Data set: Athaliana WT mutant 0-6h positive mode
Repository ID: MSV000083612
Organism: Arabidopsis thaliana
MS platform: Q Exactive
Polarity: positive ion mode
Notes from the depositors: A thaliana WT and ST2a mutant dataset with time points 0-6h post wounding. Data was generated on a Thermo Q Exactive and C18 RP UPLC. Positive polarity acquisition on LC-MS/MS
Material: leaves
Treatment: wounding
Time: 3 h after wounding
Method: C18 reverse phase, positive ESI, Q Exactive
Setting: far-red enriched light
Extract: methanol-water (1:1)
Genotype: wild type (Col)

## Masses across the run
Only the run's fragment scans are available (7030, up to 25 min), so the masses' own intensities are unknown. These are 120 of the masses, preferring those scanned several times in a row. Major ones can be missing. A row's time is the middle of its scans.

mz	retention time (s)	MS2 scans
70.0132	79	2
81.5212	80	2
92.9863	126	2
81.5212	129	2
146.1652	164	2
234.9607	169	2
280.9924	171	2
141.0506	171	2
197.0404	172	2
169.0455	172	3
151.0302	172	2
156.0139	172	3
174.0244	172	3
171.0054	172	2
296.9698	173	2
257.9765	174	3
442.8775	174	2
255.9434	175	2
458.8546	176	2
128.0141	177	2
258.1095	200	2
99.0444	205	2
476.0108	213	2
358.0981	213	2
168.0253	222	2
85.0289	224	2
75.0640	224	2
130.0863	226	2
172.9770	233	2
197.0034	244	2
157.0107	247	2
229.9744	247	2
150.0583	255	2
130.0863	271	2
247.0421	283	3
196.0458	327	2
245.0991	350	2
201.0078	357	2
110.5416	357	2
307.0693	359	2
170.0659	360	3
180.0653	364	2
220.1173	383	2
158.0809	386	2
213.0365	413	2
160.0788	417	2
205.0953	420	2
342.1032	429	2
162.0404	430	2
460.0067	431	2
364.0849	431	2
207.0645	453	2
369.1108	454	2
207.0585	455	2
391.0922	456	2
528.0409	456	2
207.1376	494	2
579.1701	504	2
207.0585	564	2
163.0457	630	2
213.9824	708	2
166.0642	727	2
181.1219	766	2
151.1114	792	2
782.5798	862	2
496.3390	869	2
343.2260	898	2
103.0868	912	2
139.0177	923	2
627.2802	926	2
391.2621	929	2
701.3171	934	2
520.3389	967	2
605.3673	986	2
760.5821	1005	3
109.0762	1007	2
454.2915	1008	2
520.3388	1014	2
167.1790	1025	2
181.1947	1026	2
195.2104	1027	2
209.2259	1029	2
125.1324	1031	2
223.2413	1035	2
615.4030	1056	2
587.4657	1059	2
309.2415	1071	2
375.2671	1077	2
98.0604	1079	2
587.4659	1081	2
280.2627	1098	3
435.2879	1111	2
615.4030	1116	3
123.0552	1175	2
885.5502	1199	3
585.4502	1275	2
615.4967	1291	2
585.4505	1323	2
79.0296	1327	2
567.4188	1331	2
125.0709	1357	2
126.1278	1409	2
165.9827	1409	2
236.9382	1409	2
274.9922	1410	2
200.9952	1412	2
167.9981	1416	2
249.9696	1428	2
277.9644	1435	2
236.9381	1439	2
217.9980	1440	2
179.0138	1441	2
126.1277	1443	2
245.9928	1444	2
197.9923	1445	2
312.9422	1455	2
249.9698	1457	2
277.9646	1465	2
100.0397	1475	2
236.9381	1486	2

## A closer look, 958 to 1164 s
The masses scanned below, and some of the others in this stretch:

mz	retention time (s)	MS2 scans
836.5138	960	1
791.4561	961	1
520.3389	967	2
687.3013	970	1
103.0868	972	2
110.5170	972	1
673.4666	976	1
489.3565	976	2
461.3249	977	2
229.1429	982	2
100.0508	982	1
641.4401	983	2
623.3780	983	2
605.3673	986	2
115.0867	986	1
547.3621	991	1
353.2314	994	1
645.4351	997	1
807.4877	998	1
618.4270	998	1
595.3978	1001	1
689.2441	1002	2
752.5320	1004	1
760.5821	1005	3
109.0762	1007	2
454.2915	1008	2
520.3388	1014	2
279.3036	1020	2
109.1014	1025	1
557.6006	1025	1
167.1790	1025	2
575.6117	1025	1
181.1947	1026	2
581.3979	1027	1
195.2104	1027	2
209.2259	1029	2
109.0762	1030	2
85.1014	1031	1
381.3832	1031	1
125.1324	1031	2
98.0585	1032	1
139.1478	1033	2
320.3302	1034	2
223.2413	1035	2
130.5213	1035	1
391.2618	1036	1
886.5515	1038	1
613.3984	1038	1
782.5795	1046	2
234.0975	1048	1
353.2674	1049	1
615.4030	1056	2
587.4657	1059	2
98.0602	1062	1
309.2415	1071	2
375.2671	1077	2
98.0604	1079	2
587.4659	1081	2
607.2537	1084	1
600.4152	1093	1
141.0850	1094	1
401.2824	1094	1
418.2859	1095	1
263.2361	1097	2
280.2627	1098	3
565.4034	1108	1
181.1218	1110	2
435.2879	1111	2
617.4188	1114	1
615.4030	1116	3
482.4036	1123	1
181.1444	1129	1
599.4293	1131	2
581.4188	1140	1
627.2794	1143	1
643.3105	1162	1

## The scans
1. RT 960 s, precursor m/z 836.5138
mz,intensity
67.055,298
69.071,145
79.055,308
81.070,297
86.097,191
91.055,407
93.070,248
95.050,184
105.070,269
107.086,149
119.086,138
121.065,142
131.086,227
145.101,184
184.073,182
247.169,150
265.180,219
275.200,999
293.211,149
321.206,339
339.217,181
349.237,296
Tentative composition C45H74NO13+. (p = 0.77).
Peak formulas, by exact mass: 349.237 = C21H33O4+ | 339.217 = C19H31O5+ | 321.206 = C19H29O4+ | 293.211 = C18H29O3+ | 275.200 = C18H27O2+ | 265.180 = C16H25O3+ | 247.169 = C16H23O2+ | 145.101 = C11H13+ | 131.086 = C10H11+ | 121.065 = C8H9O+ | 119.086 = C9H11+ | 107.086 = C8H11+ | 105.070 = C8H9+ | 95.050 = C6H7O+ | 93.070 = C7H9+ | 91.055 = C7H7+ | 81.070 = C6H9+ | 79.055 = C6H7+ | 69.071 = C5H9+ | 67.055 = C5H7+

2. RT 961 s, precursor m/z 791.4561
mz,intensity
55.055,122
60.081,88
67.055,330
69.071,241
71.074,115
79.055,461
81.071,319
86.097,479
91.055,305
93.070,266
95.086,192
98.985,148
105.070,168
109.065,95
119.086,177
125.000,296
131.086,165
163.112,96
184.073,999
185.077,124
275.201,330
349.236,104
Fragments with one fitting formula: 131.086 C10H11+, 119.086 C9H11+, 109.065 C7H9O+, 105.070 C8H9+, 95.086 C7H11+, 93.070 C7H9+, 91.055 C7H7+, 86.097 C5H12N+, 81.071 C6H9+, 79.055 C6H7+, 69.071 C5H9+, 67.055 C5H7+, 60.081 C3H10N+, 55.055 C4H7+.

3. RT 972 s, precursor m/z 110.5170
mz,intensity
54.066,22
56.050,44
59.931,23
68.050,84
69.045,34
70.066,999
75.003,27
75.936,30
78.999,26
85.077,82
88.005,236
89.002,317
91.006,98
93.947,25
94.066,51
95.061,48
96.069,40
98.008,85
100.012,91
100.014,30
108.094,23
No confident match or formula.

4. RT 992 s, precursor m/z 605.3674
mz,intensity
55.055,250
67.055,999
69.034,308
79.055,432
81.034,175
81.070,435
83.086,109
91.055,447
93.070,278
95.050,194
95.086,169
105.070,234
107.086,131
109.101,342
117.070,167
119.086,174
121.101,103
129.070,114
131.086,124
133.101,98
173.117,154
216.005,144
Ranked ion formulas (unconfirmed): C34H53O9+ 0.81. Assuming C34H53O9+: peaks explained: 173.117 C9H17O3+, 133.101 C10H13+, 131.086 C10H11+, 129.070 C10H9+, 121.101 C9H13+, 119.086 C9H11+, 117.070 C9H9+, 109.101 C8H13+, 107.086 C8H11+, 105.070 C8H9+, 95.086 C7H11+, 95.050 C6H7O+, 93.070 C7H9+, 91.055 C7H7+, 83.086 C6H11+, 81.070 C6H9+, 81.034 C5H5O+, 79.055 C6H7+, 69.034 C4H5O+, 67.055 C5H7+, 55.055 C4H7+.

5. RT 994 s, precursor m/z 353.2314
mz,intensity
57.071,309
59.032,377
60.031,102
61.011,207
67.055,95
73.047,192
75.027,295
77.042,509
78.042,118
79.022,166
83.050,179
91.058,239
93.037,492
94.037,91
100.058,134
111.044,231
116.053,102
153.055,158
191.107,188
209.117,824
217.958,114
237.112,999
Fragments with one fitting formula: 111.044 C6H7O2+, 83.050 C5H7O+, 67.055 C5H7+, 57.071 C4H9+.

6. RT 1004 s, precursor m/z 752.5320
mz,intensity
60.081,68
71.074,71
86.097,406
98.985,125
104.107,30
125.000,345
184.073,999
Fragments with one fitting formula: 86.097 C5H12N+, 60.081 C3H10N+.

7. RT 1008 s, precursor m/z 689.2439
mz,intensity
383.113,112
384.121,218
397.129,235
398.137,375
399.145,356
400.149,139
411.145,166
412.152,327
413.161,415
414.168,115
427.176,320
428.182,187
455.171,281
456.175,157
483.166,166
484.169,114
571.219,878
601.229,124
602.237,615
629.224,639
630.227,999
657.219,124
Neutral losses: CH4O to 657.219, C2H4O2 to 629.224.

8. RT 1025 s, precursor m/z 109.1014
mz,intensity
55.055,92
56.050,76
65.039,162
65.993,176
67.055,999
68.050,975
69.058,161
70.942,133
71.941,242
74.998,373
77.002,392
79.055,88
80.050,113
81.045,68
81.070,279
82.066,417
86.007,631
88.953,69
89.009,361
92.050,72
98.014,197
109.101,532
Tentative composition C8H13+. May be an in-source fragment.

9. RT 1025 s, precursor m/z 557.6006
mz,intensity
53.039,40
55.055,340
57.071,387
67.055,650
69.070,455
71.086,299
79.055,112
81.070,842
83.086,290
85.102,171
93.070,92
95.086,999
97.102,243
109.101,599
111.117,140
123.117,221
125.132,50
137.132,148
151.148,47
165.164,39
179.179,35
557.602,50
Tentative composition C40H77+. (p = 0.87).
Peak formulas, by exact mass: 557.602 = C40H77+ (precursor) | 151.148 = C11H19+ | 137.132 = C10H17+ | 125.132 = C9H17+ | 123.117 = C9H15+ | 111.117 = C8H15+ | 109.101 = C8H13+ | 97.102 = C7H13+ | 95.086 = C7H11+ | 93.070 = C7H9+ | 85.102 = C6H13+ | 83.086 = C6H11+ | 81.070 = C6H9+ | 79.055 = C6H7+ | 71.086 = C5H11+ | 69.070 = C5H9+ | 67.055 = C5H7+ | 57.071 = C4H9+ | 55.055 = C4H7+

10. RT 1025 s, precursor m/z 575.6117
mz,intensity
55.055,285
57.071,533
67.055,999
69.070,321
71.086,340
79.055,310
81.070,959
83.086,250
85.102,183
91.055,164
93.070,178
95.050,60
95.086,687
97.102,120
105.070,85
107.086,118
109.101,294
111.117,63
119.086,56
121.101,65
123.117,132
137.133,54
Tentative composition C40H79O+. (p = 0.81).
Peak formulas, by exact mass: 137.133 = C10H17+ | 123.117 = C9H15+ | 121.101 = C9H13+ | 111.117 = C8H15+ | 109.101 = C8H13+ | 107.086 = C8H11+ | 97.102 = C7H13+ | 95.086 = C7H11+ | 93.070 = C7H9+ | 85.102 = C6H13+ | 83.086 = C6H11+ | 81.070 = C6H9+ | 79.055 = C6H7+ | 71.086 = C5H11+ | 69.070 = C5H9+ | 67.055 = C5H7+ | 57.071 = C4H9+ | 55.055 = C4H7+

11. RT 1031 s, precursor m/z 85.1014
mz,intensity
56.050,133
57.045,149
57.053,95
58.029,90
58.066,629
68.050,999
Unknown.

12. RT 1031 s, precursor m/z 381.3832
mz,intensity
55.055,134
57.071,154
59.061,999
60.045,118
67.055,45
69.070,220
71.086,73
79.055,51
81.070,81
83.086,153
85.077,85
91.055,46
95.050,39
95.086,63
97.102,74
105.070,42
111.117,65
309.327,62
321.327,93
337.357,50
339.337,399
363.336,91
Tentative composition C24H49N2O+. (p = 0.80).
Peak formulas, by exact mass: 339.337 = C21H43N2O+ | 321.327 = C21H41N2+ | 309.327 = C20H41N2+ | 111.117 = C8H15+ | 105.070 = C8H9+ | 97.102 = C7H13+ | 95.086 = C7H11+ | 91.055 = C7H7+ | 85.077 = C4H9N2+ | 83.086 = C6H11+ | 81.070 = C6H9+ | 79.055 = C6H7+ | 71.086 = C5H11+ | 69.070 = C5H9+ | 67.055 = C5H7+ | 60.045 = C2H6NO+ | 59.061 = C2H7N2+ | 57.071 = C4H9+ | 55.055 = C4H7+

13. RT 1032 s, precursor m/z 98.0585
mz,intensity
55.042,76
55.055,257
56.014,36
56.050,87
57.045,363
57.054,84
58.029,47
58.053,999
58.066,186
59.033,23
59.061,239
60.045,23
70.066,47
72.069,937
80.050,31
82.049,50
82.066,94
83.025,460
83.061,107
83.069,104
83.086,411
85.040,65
Fragments with one fitting formula: 58.066 C3H8N+, 57.045 C2H5N2+, 56.050 C3H6N+.

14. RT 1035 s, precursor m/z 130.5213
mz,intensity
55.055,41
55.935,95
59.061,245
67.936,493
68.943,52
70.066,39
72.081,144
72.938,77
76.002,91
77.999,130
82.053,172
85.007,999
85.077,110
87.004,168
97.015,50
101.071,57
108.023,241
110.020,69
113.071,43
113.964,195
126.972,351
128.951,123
Not annotated.

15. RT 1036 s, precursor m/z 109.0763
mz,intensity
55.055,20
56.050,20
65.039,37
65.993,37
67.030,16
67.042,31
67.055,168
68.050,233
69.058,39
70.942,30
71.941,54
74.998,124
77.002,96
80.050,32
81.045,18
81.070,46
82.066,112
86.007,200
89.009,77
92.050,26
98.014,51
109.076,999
Ion formula C6H9N2+; adduct and structure open. A better scan would help confirm this.

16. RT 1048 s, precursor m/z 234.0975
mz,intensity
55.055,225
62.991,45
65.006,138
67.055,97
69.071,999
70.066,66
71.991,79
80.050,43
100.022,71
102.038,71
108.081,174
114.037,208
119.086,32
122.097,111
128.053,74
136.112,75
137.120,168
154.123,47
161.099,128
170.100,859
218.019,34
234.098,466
[M+H]+ of C10H19NOS2, probably 1-isothiocyanato-8-methanesulfinyloctane, C[S+]([O-])CCCCCCCCN=C=S. (p = 0.81).
Peak formulas, by exact mass: 234.098 = C10H20NOS2+ (precursor) | 170.100 = C9H16NS+ | 161.099 = C8H17OS+ | 154.123 = C9H16NO+ | 136.112 = C9H14N+ | 128.053 = C6H10NS+ | 122.097 = C8H12N+ | 114.037 = C5H8NS+ | 108.081 = C7H10N+ | 102.038 = C4H8NS+ | 100.022 = C4H6NS+ | 80.050 = C5H6N+ | 71.991 = C2H2NS+ | 70.066 = C4H8N+ | 69.071 = C5H9+ | 67.055 = C5H7+ | 65.006 = CH5OS+ | 62.991 = CH3OS+ | 55.055 = C4H7+
Possible structures for C10H19NOS2 [M+H]+ (probability): 1-isothiocyanato-8-methanesulfinyloctane, C[S+]([O-])CCCCCCCCN=C=S (0.81) | something else (0.19)

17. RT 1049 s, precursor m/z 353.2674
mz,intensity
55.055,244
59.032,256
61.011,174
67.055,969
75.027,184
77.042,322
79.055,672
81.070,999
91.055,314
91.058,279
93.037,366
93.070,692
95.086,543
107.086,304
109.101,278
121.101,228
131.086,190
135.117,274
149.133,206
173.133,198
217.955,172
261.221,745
Tentatively the lipid MG 18:3 (C21H36O4, [M+H]+). (p = 0.55).
Peak formulas, by exact mass: 261.221 = C18H29O+ | 173.133 = C13H17+ | 149.133 = C11H17+ | 135.117 = C10H15+ | 131.086 = C10H11+ | 121.101 = C9H13+ | 109.101 = C8H13+ | 107.086 = C8H11+ | 95.086 = C7H11+ | 93.070 = C7H9+ | 91.055 = C7H7+ | 81.070 = C6H9+ | 79.055 = C6H7+ | 67.055 = C5H7+ | 55.055 = C4H7+

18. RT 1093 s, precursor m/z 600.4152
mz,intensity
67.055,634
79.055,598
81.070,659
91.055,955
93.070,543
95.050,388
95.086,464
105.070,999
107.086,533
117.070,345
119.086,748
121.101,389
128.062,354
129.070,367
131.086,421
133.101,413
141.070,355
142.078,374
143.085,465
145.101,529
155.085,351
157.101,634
Ranked ion formulas (unconfirmed): C36H59NO4P+ 0.09. Fragments with one fitting formula: 157.101 C12H13+, 155.085 C12H11+, 145.101 C11H13+, 143.085 C11H11+, 141.070 C11H9+, 133.101 C10H13+, 131.086 C10H11+, 129.070 C10H9+, 121.101 C9H13+, 119.086 C9H11+, 117.070 C9H9+, 107.086 C8H11+, 105.070 C8H9+, 95.086 C7H11+, 95.050 C6H7O+, 93.070 C7H9+, 91.055 C7H7+, 81.070 C6H9+, 79.055 C6H7+, 67.055 C5H7+.

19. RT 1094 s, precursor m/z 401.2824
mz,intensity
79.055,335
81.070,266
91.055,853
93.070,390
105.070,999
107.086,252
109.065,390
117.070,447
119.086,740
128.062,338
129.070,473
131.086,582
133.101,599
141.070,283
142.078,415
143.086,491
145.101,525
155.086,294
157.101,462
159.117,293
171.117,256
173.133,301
Ranked ion formulas (unconfirmed): C29H37O+ 0.84. Assuming C29H37O+: fragment formulas: 173.133 C13H17+, 171.117 C13H15+, 159.117 C12H15+, 157.101 C12H13+, 155.086 C12H11+, 145.101 C11H13+, 143.086 C11H11+, 141.070 C11H9+, 133.101 C10H13+, 131.086 C10H11+, 129.070 C10H9+, 119.086 C9H11+, 117.070 C9H9+, 109.065 C7H9O+, 107.086 C8H11+, 105.070 C8H9+, 93.070 C7H9+, 91.055 C7H7+, 81.070 C6H9+, 79.055 C6H7+.

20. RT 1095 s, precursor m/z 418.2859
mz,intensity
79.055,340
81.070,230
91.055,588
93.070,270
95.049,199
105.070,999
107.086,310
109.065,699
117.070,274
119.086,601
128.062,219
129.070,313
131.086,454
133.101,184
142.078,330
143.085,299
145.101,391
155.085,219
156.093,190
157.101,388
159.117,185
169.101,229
Ranked ion formulas (unconfirmed): C25H41NO2P+ 0.16; C27H36N3O+ 0.09. Fragments with one fitting formula: 169.101 C13H13+, 159.117 C12H15+, 157.101 C12H13+, 155.085 C12H11+, 145.101 C11H13+, 143.085 C11H11+, 133.101 C10H13+, 131.086 C10H11+, 129.070 C10H9+, 119.086 C9H11+, 117.070 C9H9+, 109.065 C7H9O+, 107.086 C8H11+, 105.070 C8H9+, 95.049 C6H7O+, 93.070 C7H9+, 91.055 C7H7+, 81.070 C6H9+, 79.055 C6H7+.

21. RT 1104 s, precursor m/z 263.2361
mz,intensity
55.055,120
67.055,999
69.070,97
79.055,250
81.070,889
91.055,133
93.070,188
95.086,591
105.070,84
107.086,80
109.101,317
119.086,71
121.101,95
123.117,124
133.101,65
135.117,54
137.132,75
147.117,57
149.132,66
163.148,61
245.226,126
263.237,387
Ion formula C18H31O+; adduct and structure open. (p = 1.00). Likely class: Fatty Acyls.
Peak formulas, by exact mass: 263.237 = C18H31O+ (precursor) | 245.226 = C18H29+ | 163.148 = C12H19+ | 149.132 = C11H17+ | 147.117 = C11H15+ | 137.132 = C10H17+ | 135.117 = C10H15+ | 133.101 = C10H13+ | 123.117 = C9H15+ | 121.101 = C9H13+ | 119.086 = C9H11+ | 109.101 = C8H13+ | 107.086 = C8H11+ | 105.070 = C8H9+ | 95.086 = C7H11+ | 93.070 = C7H9+ | 91.055 = C7H7+ | 81.070 = C6H9+ | 79.055 = C6H7+ | 69.070 = C5H9+ | 67.055 = C5H7+ | 55.055 = C4H7+

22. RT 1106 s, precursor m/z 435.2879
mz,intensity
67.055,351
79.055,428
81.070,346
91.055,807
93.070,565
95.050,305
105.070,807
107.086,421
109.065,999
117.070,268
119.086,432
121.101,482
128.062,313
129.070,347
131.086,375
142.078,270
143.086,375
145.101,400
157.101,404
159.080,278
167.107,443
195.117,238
Ranked ion formulas (unconfirmed): C29H39O3+ 0.81. Assuming C29H39O3+: assigned ions: 195.117 C15H15+, 167.107 C10H15O2+, 159.080 C11H11O+, 157.101 C12H13+, 145.101 C11H13+, 143.086 C11H11+, 131.086 C10H11+, 129.070 C10H9+, 121.101 C9H13+, 119.086 C9H11+, 117.070 C9H9+, 109.065 C7H9O+, 107.086 C8H11+, 105.070 C8H9+, 95.050 C6H7O+, 93.070 C7H9+, 91.055 C7H7+, 81.070 C6H9+, 79.055 C6H7+, 67.055 C5H7+.

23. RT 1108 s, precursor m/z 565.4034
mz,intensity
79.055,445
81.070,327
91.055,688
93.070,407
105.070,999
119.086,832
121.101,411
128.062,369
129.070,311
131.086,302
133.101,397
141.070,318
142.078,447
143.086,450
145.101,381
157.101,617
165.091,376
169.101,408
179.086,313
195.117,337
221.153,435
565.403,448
Tentatively CC(C#CC1=C(C)CC(O)CC1(C)C)=CC=CC(C)=CC=CC=C(C)C=CC=C(C)C#CC1C(C)=CC(O)CC1(C)C or a related isomer (C40H52O2, [M+H]+). (p = 0.50). Likely class: Prenol lipids.
Peak formulas, by exact mass: 565.403 = C40H53O2+ (precursor) | 221.153 = C14H21O2+ | 195.117 = C15H15+ | 179.086 = C14H11+ | 169.101 = C13H13+ | 165.091 = C10H13O2+ | 157.101 = C12H13+ | 145.101 = C11H13+ | 143.086 = C11H11+ | 142.078 = C11H10+• | 141.070 = C11H9+ | 133.101 = C10H13+ | 131.086 = C10H11+ | 129.070 = C10H9+ | 128.062 = C10H8+• | 121.101 = C9H13+ | 119.086 = C9H11+ | 105.070 = C8H9+ | 93.070 = C7H9+ | 91.055 = C7H7+ | 81.070 = C6H9+ | 79.055 = C6H7+
Possible structures (probability): violaxanthin, CC(C=CC=C(C)C=CC12OC1(C)CC(O)CC2(C)C)=CC=CC=C(C)C=CC=C(C)C=CC12OC1(C)CC(O)CC2(C)C as [M+H-2H2O]+ (0.05) | CC(C#CC1=C(C)CC(O)CC1(C)C)=CC=CC(C)=CC=CC=C(C)C=CC=C(C)C#CC1C(C)=CC(O)CC1(C)C as [M+H]+ (0.05) | something else (0.90)

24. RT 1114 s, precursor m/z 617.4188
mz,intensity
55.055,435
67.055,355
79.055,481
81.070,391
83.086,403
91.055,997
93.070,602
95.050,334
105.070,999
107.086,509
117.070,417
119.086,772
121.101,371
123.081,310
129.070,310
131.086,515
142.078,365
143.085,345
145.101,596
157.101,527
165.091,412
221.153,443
Tentative composition C40H57O5+. (p = 0.77).
Peak formulas, by exact mass: 221.153 = C14H21O2+ | 165.091 = C10H13O2+ | 157.101 = C12H13+ | 145.101 = C11H13+ | 143.085 = C11H11+ | 142.078 = C11H10+• | 131.086 = C10H11+ | 129.070 = C10H9+ | 123.081 = C8H11O+ | 121.101 = C9H13+ | 119.086 = C9H11+ | 117.070 = C9H9+ | 107.086 = C8H11+ | 105.070 = C8H9+ | 95.050 = C6H7O+ | 93.070 = C7H9+ | 91.055 = C7H7+ | 83.086 = C6H11+ | 81.070 = C6H9+ | 79.055 = C6H7+ | 67.055 = C5H7+ | 55.055 = C4H7+

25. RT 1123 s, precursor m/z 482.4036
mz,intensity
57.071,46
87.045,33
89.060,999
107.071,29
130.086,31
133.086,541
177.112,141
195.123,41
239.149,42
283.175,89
Likely formula C25H52O7 ([M+NH4]+, ion C25H56NO7+). (p = 0.87). Likely class: Organooxygen compounds.
Peak formulas, by exact mass: 283.175 = C12H27O7+ | 239.149 = C10H23O6+ | 195.123 = C8H19O5+ | 57.071 = C4H9+
Possible structures for C25H52O7 [M+NH4]+ (probability): CCCCCCCCCCCCCOCCOCCOCCOCCOCCOCCO (0.15) | CCCCCCCCCCCC(C)OCCOCCOCCOCCOCCOCCO (in silico) (0.08) | something else (0.77)

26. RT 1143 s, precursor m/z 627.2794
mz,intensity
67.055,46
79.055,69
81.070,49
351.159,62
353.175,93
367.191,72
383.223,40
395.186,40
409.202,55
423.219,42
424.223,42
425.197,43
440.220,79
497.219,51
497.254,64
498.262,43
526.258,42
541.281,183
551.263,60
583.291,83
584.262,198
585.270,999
Ranked ion formulas (unconfirmed): C34H43O11+ 0.79. Top candidate: [M+H]+ of C34H42O11. Assuming C34H43O11+: fragments: 585.270 C32H41O10+, 583.291 C33H43O9+, 551.263 C32H39O8+, 541.281 C31H41O8+, 497.254 C29H37O7+, 497.219 C28H33O8+, 425.197 C25H29O6+, 423.219 C26H31O5+, 409.202 C25H29O5+, 395.186 C24H27O5+, 383.223 C24H31O4+, 367.191 C23H27O4+, 353.175 C22H25O4+, 351.159 C22H23O4+, 81.070 C6H9+, 79.055 C6H7+, 67.055 C5H7+. Neutral losses: C2H2O to 585.270, C3H2O3 to 541.281.

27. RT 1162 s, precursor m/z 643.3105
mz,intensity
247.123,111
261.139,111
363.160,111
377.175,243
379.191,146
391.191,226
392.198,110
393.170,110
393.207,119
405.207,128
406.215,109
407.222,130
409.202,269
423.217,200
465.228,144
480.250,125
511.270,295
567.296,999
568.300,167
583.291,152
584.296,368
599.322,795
Neutral losses: CO2 to 599.322, C2H4O2 to 583.291, C5H8O4 to 511.270.

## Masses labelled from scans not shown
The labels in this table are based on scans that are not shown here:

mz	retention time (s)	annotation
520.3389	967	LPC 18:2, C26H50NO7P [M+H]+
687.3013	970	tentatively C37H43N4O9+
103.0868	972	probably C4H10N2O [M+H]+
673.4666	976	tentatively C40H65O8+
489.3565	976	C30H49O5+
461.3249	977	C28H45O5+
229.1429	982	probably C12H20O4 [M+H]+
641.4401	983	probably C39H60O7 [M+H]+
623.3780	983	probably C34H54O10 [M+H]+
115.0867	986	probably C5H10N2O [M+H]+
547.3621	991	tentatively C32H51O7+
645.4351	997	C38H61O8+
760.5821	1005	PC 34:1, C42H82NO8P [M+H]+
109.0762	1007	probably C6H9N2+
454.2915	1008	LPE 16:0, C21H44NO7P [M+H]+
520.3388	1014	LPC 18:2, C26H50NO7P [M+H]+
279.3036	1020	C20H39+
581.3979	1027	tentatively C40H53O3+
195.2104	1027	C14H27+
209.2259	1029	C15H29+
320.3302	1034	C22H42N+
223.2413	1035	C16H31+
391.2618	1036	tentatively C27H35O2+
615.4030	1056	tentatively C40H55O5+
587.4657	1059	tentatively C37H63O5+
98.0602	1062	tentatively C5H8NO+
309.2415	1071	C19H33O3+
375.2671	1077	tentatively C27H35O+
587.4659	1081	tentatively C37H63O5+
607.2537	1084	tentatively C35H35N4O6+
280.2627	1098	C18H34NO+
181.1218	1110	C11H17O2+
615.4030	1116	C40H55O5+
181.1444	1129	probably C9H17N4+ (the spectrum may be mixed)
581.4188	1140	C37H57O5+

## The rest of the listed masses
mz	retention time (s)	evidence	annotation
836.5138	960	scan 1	tentatively C45H74NO13+
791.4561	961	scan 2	no label
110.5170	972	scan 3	no label
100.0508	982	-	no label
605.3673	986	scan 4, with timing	probably [M+H-H2O]+ of the molecule that gives 623.3780 (C34H54O10)
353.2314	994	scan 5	no label
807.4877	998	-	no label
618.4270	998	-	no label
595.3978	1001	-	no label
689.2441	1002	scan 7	no label
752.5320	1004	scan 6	no label
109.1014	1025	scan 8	tentatively C8H13+
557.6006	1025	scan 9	tentatively C40H77+
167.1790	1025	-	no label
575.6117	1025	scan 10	tentatively C40H79O+
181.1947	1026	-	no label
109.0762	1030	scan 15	probably C6H9N2+
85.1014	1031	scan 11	no label
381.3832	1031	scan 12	tentatively C24H49N2O+
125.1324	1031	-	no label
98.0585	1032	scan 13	no label
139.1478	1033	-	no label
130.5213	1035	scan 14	no label
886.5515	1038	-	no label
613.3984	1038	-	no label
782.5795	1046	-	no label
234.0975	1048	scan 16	likely 1-isothiocyanato-8-methanesulfinyloctane, C10H19NOS2 [M+H]+
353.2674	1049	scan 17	tentatively MG 18:3, C21H36O4 [M+H]+
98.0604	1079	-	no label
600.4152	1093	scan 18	no label
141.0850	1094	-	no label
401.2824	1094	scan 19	no label
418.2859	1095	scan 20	no label
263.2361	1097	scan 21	C18H31O+
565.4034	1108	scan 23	tentatively CC(C#CC1=C(C)CC(O)CC1(C)C)=CC=CC(C)=CC=CC=C(C)C=CC=C(C)C#CC1C(C)=CC(O)CC1(C)C or an isomer, C40H52O2 [M+H]+
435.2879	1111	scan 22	no label
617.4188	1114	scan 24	tentatively C40H57O5+
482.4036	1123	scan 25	probably C25H52O7 [M+NH4]+
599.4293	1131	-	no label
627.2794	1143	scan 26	no label
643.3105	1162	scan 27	no label

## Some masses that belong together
- At 983 s, 2 masses probably come from one molecule, C34H54O10: 623.3780 [M+H]+ and 605.3673 [M+H-H2O]+.